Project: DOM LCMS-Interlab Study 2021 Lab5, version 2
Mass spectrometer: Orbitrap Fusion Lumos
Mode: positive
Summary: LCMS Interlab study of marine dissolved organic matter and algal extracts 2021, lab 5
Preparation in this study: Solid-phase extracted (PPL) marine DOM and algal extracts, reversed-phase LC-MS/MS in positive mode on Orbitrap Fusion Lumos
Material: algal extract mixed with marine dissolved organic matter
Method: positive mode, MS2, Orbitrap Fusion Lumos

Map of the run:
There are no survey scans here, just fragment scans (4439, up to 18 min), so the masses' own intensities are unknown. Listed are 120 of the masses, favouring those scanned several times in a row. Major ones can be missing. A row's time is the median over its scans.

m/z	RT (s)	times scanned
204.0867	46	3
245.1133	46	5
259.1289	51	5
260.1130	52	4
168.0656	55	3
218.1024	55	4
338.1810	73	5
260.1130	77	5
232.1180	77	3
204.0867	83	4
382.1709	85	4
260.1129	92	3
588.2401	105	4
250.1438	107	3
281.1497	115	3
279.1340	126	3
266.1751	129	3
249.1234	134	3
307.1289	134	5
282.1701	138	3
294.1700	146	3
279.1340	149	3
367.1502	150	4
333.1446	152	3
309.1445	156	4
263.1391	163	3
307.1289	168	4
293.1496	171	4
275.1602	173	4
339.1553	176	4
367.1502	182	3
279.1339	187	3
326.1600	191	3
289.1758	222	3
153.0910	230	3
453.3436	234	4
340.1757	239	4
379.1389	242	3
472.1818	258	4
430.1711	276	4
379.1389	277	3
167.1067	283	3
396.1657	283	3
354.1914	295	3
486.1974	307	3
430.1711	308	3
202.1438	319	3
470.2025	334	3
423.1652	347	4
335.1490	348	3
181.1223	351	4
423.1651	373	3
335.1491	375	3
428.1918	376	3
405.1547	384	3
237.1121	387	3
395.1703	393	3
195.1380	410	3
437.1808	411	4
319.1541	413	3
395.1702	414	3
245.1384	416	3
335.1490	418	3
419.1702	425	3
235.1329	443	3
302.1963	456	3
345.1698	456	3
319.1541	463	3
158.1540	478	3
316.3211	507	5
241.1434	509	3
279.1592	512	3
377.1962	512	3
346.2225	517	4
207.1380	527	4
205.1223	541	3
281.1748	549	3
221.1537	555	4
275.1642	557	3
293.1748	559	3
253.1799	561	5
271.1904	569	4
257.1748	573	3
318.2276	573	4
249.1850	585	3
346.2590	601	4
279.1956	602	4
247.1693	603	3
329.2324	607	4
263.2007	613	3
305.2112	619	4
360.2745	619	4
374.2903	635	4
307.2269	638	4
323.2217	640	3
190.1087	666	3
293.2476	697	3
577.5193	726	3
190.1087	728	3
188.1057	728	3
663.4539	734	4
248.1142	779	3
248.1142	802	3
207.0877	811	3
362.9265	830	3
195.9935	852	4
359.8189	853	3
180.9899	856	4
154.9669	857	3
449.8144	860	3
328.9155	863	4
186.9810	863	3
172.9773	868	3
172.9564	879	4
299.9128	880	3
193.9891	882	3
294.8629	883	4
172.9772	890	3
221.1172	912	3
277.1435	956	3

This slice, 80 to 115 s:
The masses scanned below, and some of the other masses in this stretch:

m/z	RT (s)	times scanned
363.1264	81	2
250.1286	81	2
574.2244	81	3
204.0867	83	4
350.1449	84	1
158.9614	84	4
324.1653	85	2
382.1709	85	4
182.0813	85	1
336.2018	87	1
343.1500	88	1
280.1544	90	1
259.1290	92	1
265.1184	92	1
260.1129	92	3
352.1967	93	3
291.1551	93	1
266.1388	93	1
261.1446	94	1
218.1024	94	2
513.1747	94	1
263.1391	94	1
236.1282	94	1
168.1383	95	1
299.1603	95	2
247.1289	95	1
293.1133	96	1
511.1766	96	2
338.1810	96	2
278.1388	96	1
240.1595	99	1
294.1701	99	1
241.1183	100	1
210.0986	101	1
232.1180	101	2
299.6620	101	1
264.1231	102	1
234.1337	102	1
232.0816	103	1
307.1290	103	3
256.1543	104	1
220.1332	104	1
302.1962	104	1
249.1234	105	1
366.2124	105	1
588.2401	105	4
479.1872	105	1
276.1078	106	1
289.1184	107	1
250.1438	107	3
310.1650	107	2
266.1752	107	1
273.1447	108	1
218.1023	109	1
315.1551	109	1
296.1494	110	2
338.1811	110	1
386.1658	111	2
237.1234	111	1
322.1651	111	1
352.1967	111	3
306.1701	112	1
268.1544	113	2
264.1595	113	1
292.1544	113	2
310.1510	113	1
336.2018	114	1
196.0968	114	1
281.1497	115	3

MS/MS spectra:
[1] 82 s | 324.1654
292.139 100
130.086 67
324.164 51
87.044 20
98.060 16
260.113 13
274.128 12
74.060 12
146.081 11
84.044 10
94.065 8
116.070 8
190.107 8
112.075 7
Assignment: Ion formula C13H26NO8+; adduct and structure open. (p = 1.00).
Assigned peaks: m/z 324.164 precursor; m/z 292.139 C12H22NO7+; m/z 274.128 C12H20NO6+; m/z 260.113 C11H18NO6+; m/z 190.107 C8H16NO4+; m/z 146.081 C6H12NO3+; m/z 130.086 C6H12NO2+; m/z 116.070 C5H10NO2+; m/z 112.075 C6H10NO+; m/z 98.060 C5H8NO+; m/z 94.065 C6H8N+; m/z 87.044 C4H7O2+; m/z 84.044 C4H6NO+; m/z 74.060 C3H8NO+

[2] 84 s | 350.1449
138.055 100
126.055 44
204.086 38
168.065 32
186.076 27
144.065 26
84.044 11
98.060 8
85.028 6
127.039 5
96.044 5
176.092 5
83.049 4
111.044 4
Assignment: Ion formula C14H24NO9+; adduct and structure open. (p = 1.00).
Assigned peaks: m/z 204.086 C8H14NO5+; m/z 186.076 C8H12NO4+; m/z 176.092 C7H14NO4+; m/z 168.065 C8H10NO3+; m/z 144.065 C6H10NO3+; m/z 138.055 C7H8NO2+; m/z 127.039 C6H7O3+; m/z 126.055 C6H8NO2+; m/z 111.044 C6H7O2+; m/z 98.060 C5H8NO+; m/z 96.044 C5H6NO+; m/z 85.028 C4H5O2+; m/z 84.044 C4H6NO+; m/z 83.049 C5H7O+

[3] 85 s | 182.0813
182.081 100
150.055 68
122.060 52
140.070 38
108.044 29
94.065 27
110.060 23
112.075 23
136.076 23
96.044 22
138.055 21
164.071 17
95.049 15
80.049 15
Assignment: Ion formula C9H12NO3+; adduct and structure open. (p = 0.99).
Assigned peaks: m/z 182.081 precursor; m/z 164.071 C9H10NO2+; m/z 150.055 C8H8NO2+; m/z 140.070 C7H10NO2+; m/z 138.055 C7H8NO2+; m/z 136.076 C8H10NO+; m/z 122.060 C7H8NO+; m/z 112.075 C6H10NO+; m/z 110.060 C6H8NO+; m/z 108.044 C6H6NO+; m/z 96.044 C5H6NO+; m/z 95.049 C6H7O+; m/z 94.065 C6H8N+; m/z 80.049 C5H6N+

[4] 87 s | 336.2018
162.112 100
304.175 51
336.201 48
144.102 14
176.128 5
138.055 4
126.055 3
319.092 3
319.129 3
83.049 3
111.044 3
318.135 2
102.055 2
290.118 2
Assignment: Likely formula C15H29NO7 ([M+H]+, ion C15H30NO7+). (p = 0.71).
Assigned peaks: m/z 336.201 precursor; m/z 304.175 C14H26NO6+; m/z 176.128 C8H18NO3+; m/z 162.112 C7H16NO3+; m/z 144.102 C7H14NO2+

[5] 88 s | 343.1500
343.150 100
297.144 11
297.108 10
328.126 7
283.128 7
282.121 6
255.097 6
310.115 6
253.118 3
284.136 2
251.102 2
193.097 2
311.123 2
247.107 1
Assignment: Likely formula C15H22N2O7 ([M+H]+, ion C15H23N2O7+). (p = 1.00). Class: Carboxylic acids and derivatives.
Assigned peaks: m/z 343.150 precursor; m/z 328.126 C14H20N2O7+•; m/z 311.123 C14H19N2O6+; m/z 310.115 C14H18N2O6+•; m/z 297.144 C14H21N2O5+; m/z 297.108 C13H17N2O6+; m/z 284.136 C13H20N2O5+•; m/z 283.128 C13H19N2O5+; m/z 282.121 C13H18N2O5+•; m/z 255.097 C11H15N2O5+; m/z 253.118 C12H17N2O4+; m/z 251.102 C12H15N2O4+; m/z 247.107 C13H15N2O3+; m/z 193.097 C10H13N2O2+

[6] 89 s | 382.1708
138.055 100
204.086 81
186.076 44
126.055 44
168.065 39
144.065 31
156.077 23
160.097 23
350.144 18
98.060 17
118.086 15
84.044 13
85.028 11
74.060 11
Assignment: Tentatively alpha-Fucp-(1->3)-GlcpNAcOMe, COC1OC(CO)C(O)C(OC2OC(C)C(O)C(O)C2O)C1NC(C)=O or a related isomer (C15H27NO10, [M+H]+). (p = 0.50).
Assigned peaks: m/z 350.144 C14H24NO9+; m/z 204.086 C8H14NO5+; m/z 186.076 C8H12NO4+; m/z 168.065 C8H10NO3+; m/z 160.097 C7H14NO3+; m/z 144.065 C6H10NO3+; m/z 138.055 C7H8NO2+; m/z 126.055 C6H8NO2+; m/z 118.086 C5H12NO2+; m/z 98.060 C5H8NO+; m/z 85.028 C4H5O2+; m/z 84.044 C4H6NO+; m/z 74.060 C3H8NO+

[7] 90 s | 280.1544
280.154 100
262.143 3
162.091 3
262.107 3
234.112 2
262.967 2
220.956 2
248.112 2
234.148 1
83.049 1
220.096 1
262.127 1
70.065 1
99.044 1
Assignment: Ion formula C15H22NO4+; adduct and structure open. (p = 0.98).
Assigned peaks: m/z 280.154 precursor; m/z 262.143 C15H20NO3+; m/z 234.148 C14H20NO2+; m/z 234.112 C13H16NO3+; m/z 220.096 C12H14NO3+; m/z 162.091 C10H12NO+; m/z 99.044 C5H7O2+; m/z 83.049 C5H7O+; m/z 70.065 C4H8N+

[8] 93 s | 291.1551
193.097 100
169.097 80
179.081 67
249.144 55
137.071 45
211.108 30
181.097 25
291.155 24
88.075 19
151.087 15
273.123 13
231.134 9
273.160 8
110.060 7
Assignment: Likely formula C12H22N2O6 ([M+H]+, ion C12H23N2O6+). (p = 0.95).
Assigned peaks: m/z 291.155 precursor; m/z 249.144 C10H21N2O5+; m/z 231.134 C10H19N2O4+; m/z 211.108 C10H15N2O3+; m/z 193.097 C10H13N2O2+; m/z 181.097 C9H13N2O2+; m/z 179.081 C9H11N2O2+; m/z 169.097 C8H13N2O2+; m/z 151.087 C8H11N2O+; m/z 137.071 C7H9N2O+; m/z 110.060 C6H8NO+; m/z 88.075 C4H10NO+

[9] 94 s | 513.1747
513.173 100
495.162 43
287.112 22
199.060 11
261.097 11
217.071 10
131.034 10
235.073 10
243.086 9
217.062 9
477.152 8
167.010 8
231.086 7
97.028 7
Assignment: Mass differences fit H2O to 495.162, 2 H2O to 477.152. By mass alone: 131.034 C5H7O4+, 97.028 C5H5O2+. Candidate ion formulas, none certain: C26H26N4NaO6+ 0.19. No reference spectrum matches.

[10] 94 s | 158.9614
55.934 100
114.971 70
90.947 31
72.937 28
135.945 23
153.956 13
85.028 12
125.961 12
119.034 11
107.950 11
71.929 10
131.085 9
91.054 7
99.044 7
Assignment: Reads as salt cluster ion. (p = 0.80)

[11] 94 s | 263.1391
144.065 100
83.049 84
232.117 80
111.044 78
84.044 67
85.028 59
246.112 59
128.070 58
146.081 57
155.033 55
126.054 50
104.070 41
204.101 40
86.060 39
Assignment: Tentative composition C14H19N2O3+. This ion alone may not settle the call. (p = 0.53).
Assigned peaks: m/z 246.112 C14H16NO3+; m/z 204.101 C12H14NO2+; m/z 146.081 C6H12NO3+; m/z 144.065 C6H10NO3+; m/z 128.070 C6H10NO2+; m/z 126.054 C6H8NO2+; m/z 111.044 C6H7O2+; m/z 104.070 C4H10NO2+; m/z 86.060 C4H8NO+; m/z 85.028 C4H5O2+; m/z 84.044 C4H6NO+; m/z 83.049 C5H7O+

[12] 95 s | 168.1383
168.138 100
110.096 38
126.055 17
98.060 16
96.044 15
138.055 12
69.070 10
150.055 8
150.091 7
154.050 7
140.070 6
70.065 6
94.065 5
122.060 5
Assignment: Likely formula C10H17NO ([M+H]+, ion C10H18NO+). (p = 0.76).
Assigned peaks: m/z 168.138 precursor; m/z 110.096 C7H12N+; m/z 98.060 C5H8NO+; m/z 96.044 C5H6NO+; m/z 94.065 C6H8N+; m/z 70.065 C4H8N+; m/z 69.070 C5H9+

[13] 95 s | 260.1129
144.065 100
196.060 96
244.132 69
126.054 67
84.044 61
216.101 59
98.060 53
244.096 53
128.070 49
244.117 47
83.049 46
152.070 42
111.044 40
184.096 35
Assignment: Tentative composition C11H18NO6+. (p = 0.75).
Assigned peaks: m/z 196.060 C9H10NO4+; m/z 184.096 C9H14NO3+; m/z 152.070 C8H10NO2+; m/z 144.065 C6H10NO3+; m/z 128.070 C6H10NO2+; m/z 126.054 C6H8NO2+; m/z 111.044 C6H7O2+; m/z 98.060 C5H8NO+; m/z 84.044 C4H6NO+; m/z 83.049 C5H7O+

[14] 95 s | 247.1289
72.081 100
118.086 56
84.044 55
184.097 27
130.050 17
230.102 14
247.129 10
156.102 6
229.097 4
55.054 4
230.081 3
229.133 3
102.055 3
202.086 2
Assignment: Likely gamma-glutamylvaline, CC(C)C(NC(=O)CCC(N)C(=O)O)C(=O)O (C10H18N2O5, [M+H]+). (p = 0.71).
Chance of each structure for C10H18N2O5 [M+H]+: gamma-glutamylvaline, CC(C)C(NC(=O)CCC(N)C(=O)O)C(=O)O (0.71); 2-amino-5-[[(1S)-1-carboxybutyl]amino]-5-oxopentanoic acid, CCCC(NC(=O)CCC(N)C(=O)O)C(=O)O (0.04); other (0.25)
Assigned peaks: m/z 247.129 precursor; m/z 230.102 C10H16NO5+; m/z 184.097 C9H14NO3+; m/z 156.102 C8H14NO2+; m/z 130.050 C5H8NO3+; m/z 118.086 C5H12NO2+; m/z 84.044 C4H6NO+; m/z 72.081 C4H10N+ valine immonium

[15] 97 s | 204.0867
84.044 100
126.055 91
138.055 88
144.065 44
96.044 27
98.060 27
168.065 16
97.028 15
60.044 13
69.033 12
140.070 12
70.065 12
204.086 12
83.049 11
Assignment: [M+H-H2O]+ of C8H15NO6; probably N-acetylglucosamine, CC(=O)NC1C(O)OC(CO)C(O)C1O or a near isomer. (p = 0.75).
Chance of each structure for C8H15NO6 [M+H-H2O]+: N-acetylglucosamine, CC(=O)NC1C(O)OC(CO)C(O)C1O (0.44); N-Acetyl-D-Mannosamine, CC(=O)NC(C=O)C(O)C(O)C(O)CO (0.05); other (0.51)
Assigned peaks: m/z 204.086 precursor; m/z 168.065 C8H10NO3+; m/z 144.065 C6H10NO3+; m/z 140.070 C7H10NO2+; m/z 138.055 C7H8NO2+; m/z 126.055 C6H8NO2+; m/z 98.060 C5H8NO+; m/z 97.028 C5H5O2+; m/z 96.044 C5H6NO+; m/z 84.044 C4H6NO+; m/z 83.049 C5H7O+; m/z 70.065 C4H8N+; m/z 69.033 C4H5O+; m/z 60.044 C2H6NO+

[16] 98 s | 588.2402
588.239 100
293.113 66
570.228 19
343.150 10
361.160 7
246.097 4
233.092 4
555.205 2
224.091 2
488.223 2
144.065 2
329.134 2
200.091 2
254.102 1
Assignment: Mass differences fit H2O to 570.228. Candidate ion formulas, none certain: C25H38N3O13+ 0.34. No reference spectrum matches.

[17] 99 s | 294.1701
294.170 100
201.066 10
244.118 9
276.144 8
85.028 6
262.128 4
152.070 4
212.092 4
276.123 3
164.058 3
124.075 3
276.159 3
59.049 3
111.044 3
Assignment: Ion formula C16H24NO4+; adduct and structure open. A better scan would help confirm this. (p = 0.96).
Assigned peaks: m/z 294.170 precursor; m/z 276.159 C16H22NO3+; m/z 212.092 C10H14NO4+; m/z 152.070 C8H10NO2+; m/z 124.075 C7H10NO+; m/z 111.044 C6H7O2+; m/z 85.028 C4H5O2+; m/z 59.049 C3H7O+

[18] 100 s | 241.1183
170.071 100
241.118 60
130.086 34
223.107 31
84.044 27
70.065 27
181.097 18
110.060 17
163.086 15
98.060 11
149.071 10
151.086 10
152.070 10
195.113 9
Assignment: Ion formula C11H17N2O4+; adduct and structure open. (p = 1.00).
Assigned peaks: m/z 241.118 precursor; m/z 223.107 C11H15N2O3+; m/z 195.113 C10H15N2O2+; m/z 181.097 C9H13N2O2+; m/z 163.086 C9H11N2O+; m/z 152.070 C8H10NO2+; m/z 151.086 C8H11N2O+; m/z 149.071 C8H9N2O+; m/z 130.086 C6H12NO2+; m/z 110.060 C6H8NO+; m/z 98.060 C5H8NO+; m/z 84.044 C4H6NO+; m/z 70.065 C4H8N+

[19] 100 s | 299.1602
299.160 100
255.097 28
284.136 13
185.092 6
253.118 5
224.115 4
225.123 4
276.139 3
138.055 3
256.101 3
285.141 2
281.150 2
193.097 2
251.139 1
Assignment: Likely formula C14H22N2O5 ([M+H]+, ion C14H23N2O5+). (p = 0.97).
Assigned peaks: m/z 299.160 precursor; m/z 284.136 C13H20N2O5+•; m/z 281.150 C14H21N2O4+; m/z 255.097 C11H15N2O5+; m/z 253.118 C12H17N2O4+; m/z 251.139 C13H19N2O3+; m/z 225.123 C11H17N2O3+; m/z 224.115 C11H16N2O3+•; m/z 193.097 C10H13N2O2+; m/z 185.092 C8H13N2O3+; m/z 138.055 C7H8NO2+

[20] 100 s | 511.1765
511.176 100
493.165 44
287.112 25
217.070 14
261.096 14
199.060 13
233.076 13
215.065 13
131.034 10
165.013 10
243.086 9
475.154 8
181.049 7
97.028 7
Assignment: Mass differences fit H2O to 493.165, 2 H2O to 475.154. Candidate ion formulas, none certain: C19H31N2O14+ 0.80; C21H36O10PS+ 0.08. If right, neutral C19H30N2O14, [M+H]+. Assuming C19H31N2O14+: fragments: 493.165 C19H29N2O13+, 475.154 C19H27N2O12+, 287.112 C13H19O7+, 261.096 C11H17O7+, 243.086 C11H15O6+, 233.076 C8H13N2O6+, 217.070 C9H13O6+, 215.065 C8H11N2O5+, 199.060 C9H11O5+, 181.049 C9H9O4+, 165.013 C3H5N2O6+, 131.034 C5H7O4+, 97.028 C5H5O2+. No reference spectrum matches.

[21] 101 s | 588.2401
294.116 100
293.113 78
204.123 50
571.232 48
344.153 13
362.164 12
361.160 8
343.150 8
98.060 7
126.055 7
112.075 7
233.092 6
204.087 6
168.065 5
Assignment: By mass alone: 168.065 C8H10NO3+, 126.055 C6H8NO2+, 112.075 C6H10NO+, 98.060 C5H8NO+. Formula: undetermined. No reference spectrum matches.

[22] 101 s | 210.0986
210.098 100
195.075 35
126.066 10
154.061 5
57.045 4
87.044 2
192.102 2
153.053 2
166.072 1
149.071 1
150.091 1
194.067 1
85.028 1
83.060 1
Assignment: Likely formula C8H11N5O2 ([M+H]+, ion C8H12N5O2+). (p = 0.93).
Chance of each structure for C8H11N5O2 [M+H]+: 8-hydroxy-6-imino-1,3,9-trimethylpurin-2-one, Cn1c(=N)c2nc(O)n(C)c2n(C)c1=O (0.08); 2-amino-6-methoxy-7,9-dimethylpurin-8-one, COc1nc(N)nc2c1n(C)c(=O)n2C (0.06); 8-Aminocaffeine, Cn1c(=O)c2c(nc(N)n2C)n(C)c1=O (0.04); Cn1c(=O)c2c(nc(O)n2C)n(C)c1=N (in silico) (0.03); other (0.79)
Assigned peaks: m/z 210.098 precursor; m/z 195.075 C7H9N5O2+•; m/z 166.072 C6H8N5O+; m/z 154.061 C6H8N3O2+; m/z 126.066 C5H8N3O+; m/z 87.044 C4H7O2+; m/z 57.045 C2H5N2+

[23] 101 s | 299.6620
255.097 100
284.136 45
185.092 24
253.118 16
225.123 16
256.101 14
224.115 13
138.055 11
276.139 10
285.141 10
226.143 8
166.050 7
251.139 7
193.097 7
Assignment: Formula: undetermined. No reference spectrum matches.

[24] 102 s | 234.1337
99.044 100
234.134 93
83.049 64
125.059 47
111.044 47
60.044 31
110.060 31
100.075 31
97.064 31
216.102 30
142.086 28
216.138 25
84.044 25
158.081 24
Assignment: Likely formula C10H19NO5 ([M+H]+, ion C10H20NO5+). (p = 0.92).
Assigned peaks: m/z 234.134 precursor; m/z 158.081 C7H12NO3+; m/z 142.086 C7H12NO2+; m/z 125.059 C7H9O2+; m/z 111.044 C6H7O2+; m/z 110.060 C6H8NO+; m/z 100.075 C5H10NO+; m/z 99.044 C5H7O2+; m/z 97.064 C6H9O+; m/z 84.044 C4H6NO+; m/z 83.049 C5H7O+; m/z 60.044 C2H6NO+

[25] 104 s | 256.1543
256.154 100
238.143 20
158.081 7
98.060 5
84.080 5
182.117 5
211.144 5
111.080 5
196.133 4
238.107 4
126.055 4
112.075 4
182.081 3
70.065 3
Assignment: Ion formula C13H22NO4+; adduct and structure open. (p = 0.99).
Assigned peaks: m/z 256.154 precursor; m/z 238.143 C13H20NO3+; m/z 196.133 C11H18NO2+; m/z 182.117 C10H16NO2+; m/z 182.081 C9H12NO3+; m/z 158.081 C7H12NO3+; m/z 126.055 C6H8NO2+; m/z 112.075 C6H10NO+; m/z 111.080 C7H11O+; m/z 98.060 C5H8NO+; m/z 84.080 C5H10N+; m/z 70.065 C4H8N+

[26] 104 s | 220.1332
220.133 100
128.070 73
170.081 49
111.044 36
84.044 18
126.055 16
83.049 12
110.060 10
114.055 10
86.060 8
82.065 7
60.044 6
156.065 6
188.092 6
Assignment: Likely formula C13H17NO2 ([M+H]+, ion C13H18NO2+). (p = 0.79).
Assigned peaks: m/z 220.133 precursor; m/z 128.070 C6H10NO2+; m/z 126.055 C6H8NO2+; m/z 114.055 C5H8NO2+; m/z 111.044 C6H7O2+; m/z 110.060 C6H8NO+; m/z 86.060 C4H8NO+; m/z 84.044 C4H6NO+; m/z 83.049 C5H7O+; m/z 82.065 C5H8N+; m/z 60.044 C2H6NO+

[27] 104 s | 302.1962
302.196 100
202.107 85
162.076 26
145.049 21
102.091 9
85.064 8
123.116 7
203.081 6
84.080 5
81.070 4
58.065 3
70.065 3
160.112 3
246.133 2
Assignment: Likely CC1(C)CC(O)CC(C)(C)N1CCOC(=O)CCC(=O)O (C15H27NO5, [M+H]+). (p = 0.72).
Chance of each structure for C15H27NO5 [M+H]+: CC1(C)CC(O)CC(C)(C)N1CCOC(=O)CCC(=O)O (0.72); other (0.28)
Assigned peaks: m/z 302.196 precursor; m/z 202.107 C9H16NO4+; m/z 162.076 C6H12NO4+; m/z 145.049 C6H9O4+; m/z 123.116 C9H15+; m/z 102.091 C5H12NO+; m/z 85.064 C5H9O+; m/z 84.080 C5H10N+ tetrahydropyridinium (piperidine type); m/z 81.070 C6H9+

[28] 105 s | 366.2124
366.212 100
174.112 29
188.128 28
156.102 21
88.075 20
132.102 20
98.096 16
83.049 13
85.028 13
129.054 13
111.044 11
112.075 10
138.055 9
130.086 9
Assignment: Likely formula C16H31NO8 ([M+H]+, ion C16H32NO8+). (p = 0.85).
Assigned peaks: m/z 366.212 precursor; m/z 188.128 C9H18NO3+; m/z 174.112 C8H16NO3+; m/z 156.102 C8H14NO2+; m/z 138.055 C7H8NO2+; m/z 132.102 C6H14NO2+; m/z 130.086 C6H12NO2+; m/z 129.054 C6H9O3+; m/z 112.075 C6H10NO+; m/z 111.044 C6H7O2+; m/z 98.096 C6H12N+; m/z 88.075 C4H10NO+; m/z 85.028 C4H5O2+; m/z 83.049 C5H7O+

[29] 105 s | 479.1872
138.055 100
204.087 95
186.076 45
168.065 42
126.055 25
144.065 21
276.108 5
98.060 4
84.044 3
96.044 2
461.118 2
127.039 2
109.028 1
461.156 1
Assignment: [M+H-H2O]+ of C19H32N2O13; probably (NAG)(NAM)-None, CC(=O)NC1C(OC2C(CO)OC(O)C(NC(C)=O)C2OC(C)C(=O)O)OC(CO)C(O)C1O or a near isomer. (p = 0.82).
Chance of each structure: (NAG)(NAM)-None, CC(=O)NC1C(OC2C(CO)OC(O)C(NC(C)=O)C2OC(C)C(=O)O)OC(CO)C(O)C1O as [M+H-H2O]+ (0.48); (NAG)(anNAM)-None, CC(=O)NC1C(OC2C3COC(O3)C(NC(C)=O)C2OC(C)C(=O)O)OC(CO)C(O)C1O as [M+H]+ (0.07); beta-MurNAc-(1->4)-GlcpNAc, CC(=O)NC1C(O)OC(CO)C(OC2OC(CO)C(O)C(OC(C)C(=O)O)C2NC(C)=O)C1O as [M+H-H2O]+ (0.07); CC(=O)NC1C(OC(=O)C(C)OC2C(O)C(CO)OC(O)C2NC(C)=O)OC(CO)C(O)C1O as [M+H-H2O]+ (0.03); other (0.35)
Assigned peaks: m/z 276.108 C11H18NO7+; m/z 204.087 C8H14NO5+; m/z 186.076 C8H12NO4+; m/z 168.065 C8H10NO3+; m/z 144.065 C6H10NO3+; m/z 138.055 C7H8NO2+; m/z 126.055 C6H8NO2+

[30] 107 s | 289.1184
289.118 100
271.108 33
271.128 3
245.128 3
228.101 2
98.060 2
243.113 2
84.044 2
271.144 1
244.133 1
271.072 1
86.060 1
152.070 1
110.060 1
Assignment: Ion formula C15H17N2O4+; adduct and structure open. (p = 1.00).
Assigned peaks: m/z 289.118 precursor; m/z 271.108 C15H15N2O3+; m/z 245.128 C14H17N2O2+; m/z 243.113 C14H15N2O2+; m/z 228.101 C14H14NO2+; m/z 98.060 C5H8NO+; m/z 84.044 C4H6NO+

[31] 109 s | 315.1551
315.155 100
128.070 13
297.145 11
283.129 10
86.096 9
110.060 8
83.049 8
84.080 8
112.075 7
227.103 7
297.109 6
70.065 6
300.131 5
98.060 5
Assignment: Ion formula C14H23N2O6+; adduct and structure open. (p = 0.99).
Assigned peaks: m/z 315.155 precursor; m/z 300.131 C13H20N2O6+•; m/z 283.129 C13H19N2O5+; m/z 128.070 C6H10NO2+; m/z 112.075 C6H10NO+; m/z 110.060 C6H8NO+; m/z 98.060 C5H8NO+; m/z 86.096 C5H12N+; m/z 84.080 C5H10N+; m/z 83.049 C5H7O+; m/z 70.065 C4H8N+

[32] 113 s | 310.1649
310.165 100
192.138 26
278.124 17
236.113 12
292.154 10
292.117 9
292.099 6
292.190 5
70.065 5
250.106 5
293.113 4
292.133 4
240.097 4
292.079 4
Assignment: Ion formula C16H24NO5+; adduct and structure open. This ion alone may not settle the call.

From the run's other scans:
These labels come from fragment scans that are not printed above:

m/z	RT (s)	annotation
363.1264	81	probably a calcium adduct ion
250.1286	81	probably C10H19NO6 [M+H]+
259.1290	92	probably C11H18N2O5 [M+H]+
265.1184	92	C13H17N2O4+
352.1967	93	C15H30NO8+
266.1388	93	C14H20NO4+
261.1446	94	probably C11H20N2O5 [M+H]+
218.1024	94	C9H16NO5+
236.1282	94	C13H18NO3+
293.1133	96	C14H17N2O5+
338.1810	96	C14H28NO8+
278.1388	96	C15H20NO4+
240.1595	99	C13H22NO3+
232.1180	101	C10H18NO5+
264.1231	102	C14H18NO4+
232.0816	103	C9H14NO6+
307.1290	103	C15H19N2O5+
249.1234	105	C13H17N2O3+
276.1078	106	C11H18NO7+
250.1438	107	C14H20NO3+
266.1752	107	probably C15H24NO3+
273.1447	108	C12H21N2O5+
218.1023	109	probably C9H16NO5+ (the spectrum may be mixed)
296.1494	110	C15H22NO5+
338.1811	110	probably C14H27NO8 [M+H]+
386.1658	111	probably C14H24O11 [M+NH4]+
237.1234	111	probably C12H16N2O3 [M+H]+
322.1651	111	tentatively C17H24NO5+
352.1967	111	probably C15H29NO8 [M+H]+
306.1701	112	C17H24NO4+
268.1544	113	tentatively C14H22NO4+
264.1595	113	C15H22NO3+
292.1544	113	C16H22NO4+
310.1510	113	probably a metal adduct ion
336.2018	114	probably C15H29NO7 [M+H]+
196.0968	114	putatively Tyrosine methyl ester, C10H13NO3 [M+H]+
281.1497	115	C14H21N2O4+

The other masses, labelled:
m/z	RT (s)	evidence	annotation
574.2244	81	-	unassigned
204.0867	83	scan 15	likely N-acetylglucosamine or an isomer, C8H15NO6 [M+H-H2O]+
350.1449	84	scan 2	C14H24NO9+
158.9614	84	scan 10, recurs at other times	probably a salt cluster ion (perhaps background, or a peak's tail)
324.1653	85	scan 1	C13H26NO8+
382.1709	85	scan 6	tentatively alpha-Fucp-(1->3)-GlcpNAcOMe or an isomer, C15H27NO10 [M+H]+
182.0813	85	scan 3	C9H12NO3+
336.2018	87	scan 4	probably C15H29NO7 [M+H]+
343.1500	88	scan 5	probably C15H22N2O7 [M+H]+
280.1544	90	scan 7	C15H22NO4+
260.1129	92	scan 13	tentatively C11H18NO6+
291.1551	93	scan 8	probably C12H22N2O6 [M+H]+
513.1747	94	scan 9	unassigned
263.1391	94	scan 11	tentatively C14H19N2O3+
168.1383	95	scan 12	probably C10H17NO [M+H]+
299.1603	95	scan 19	probably C14H22N2O5 [M+H]+
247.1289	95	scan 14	likely gamma-glutamylvaline, C10H18N2O5 [M+H]+
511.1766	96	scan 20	unassigned
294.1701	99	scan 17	probably C16H24NO4+
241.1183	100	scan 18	C11H17N2O4+
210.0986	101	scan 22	probably C8H11N5O2 [M+H]+
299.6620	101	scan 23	unassigned
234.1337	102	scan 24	probably C10H19NO5 [M+H]+
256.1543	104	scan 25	C13H22NO4+
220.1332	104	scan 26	probably C13H17NO2 [M+H]+
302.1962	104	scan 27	likely CC1(C)CC(O)CC(C)(C)N1CCOC(=O)CCC(=O)O, C15H27NO5 [M+H]+, usually a lab contaminant
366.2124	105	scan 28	probably C16H31NO8 [M+H]+
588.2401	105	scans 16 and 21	unassigned
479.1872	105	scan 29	likely (NAG)(NAM)-None or an isomer, C19H32N2O13 [M+H-H2O]+
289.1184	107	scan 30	C15H17N2O4+
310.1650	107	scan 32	probably C16H24NO5+
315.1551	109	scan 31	C14H23N2O6+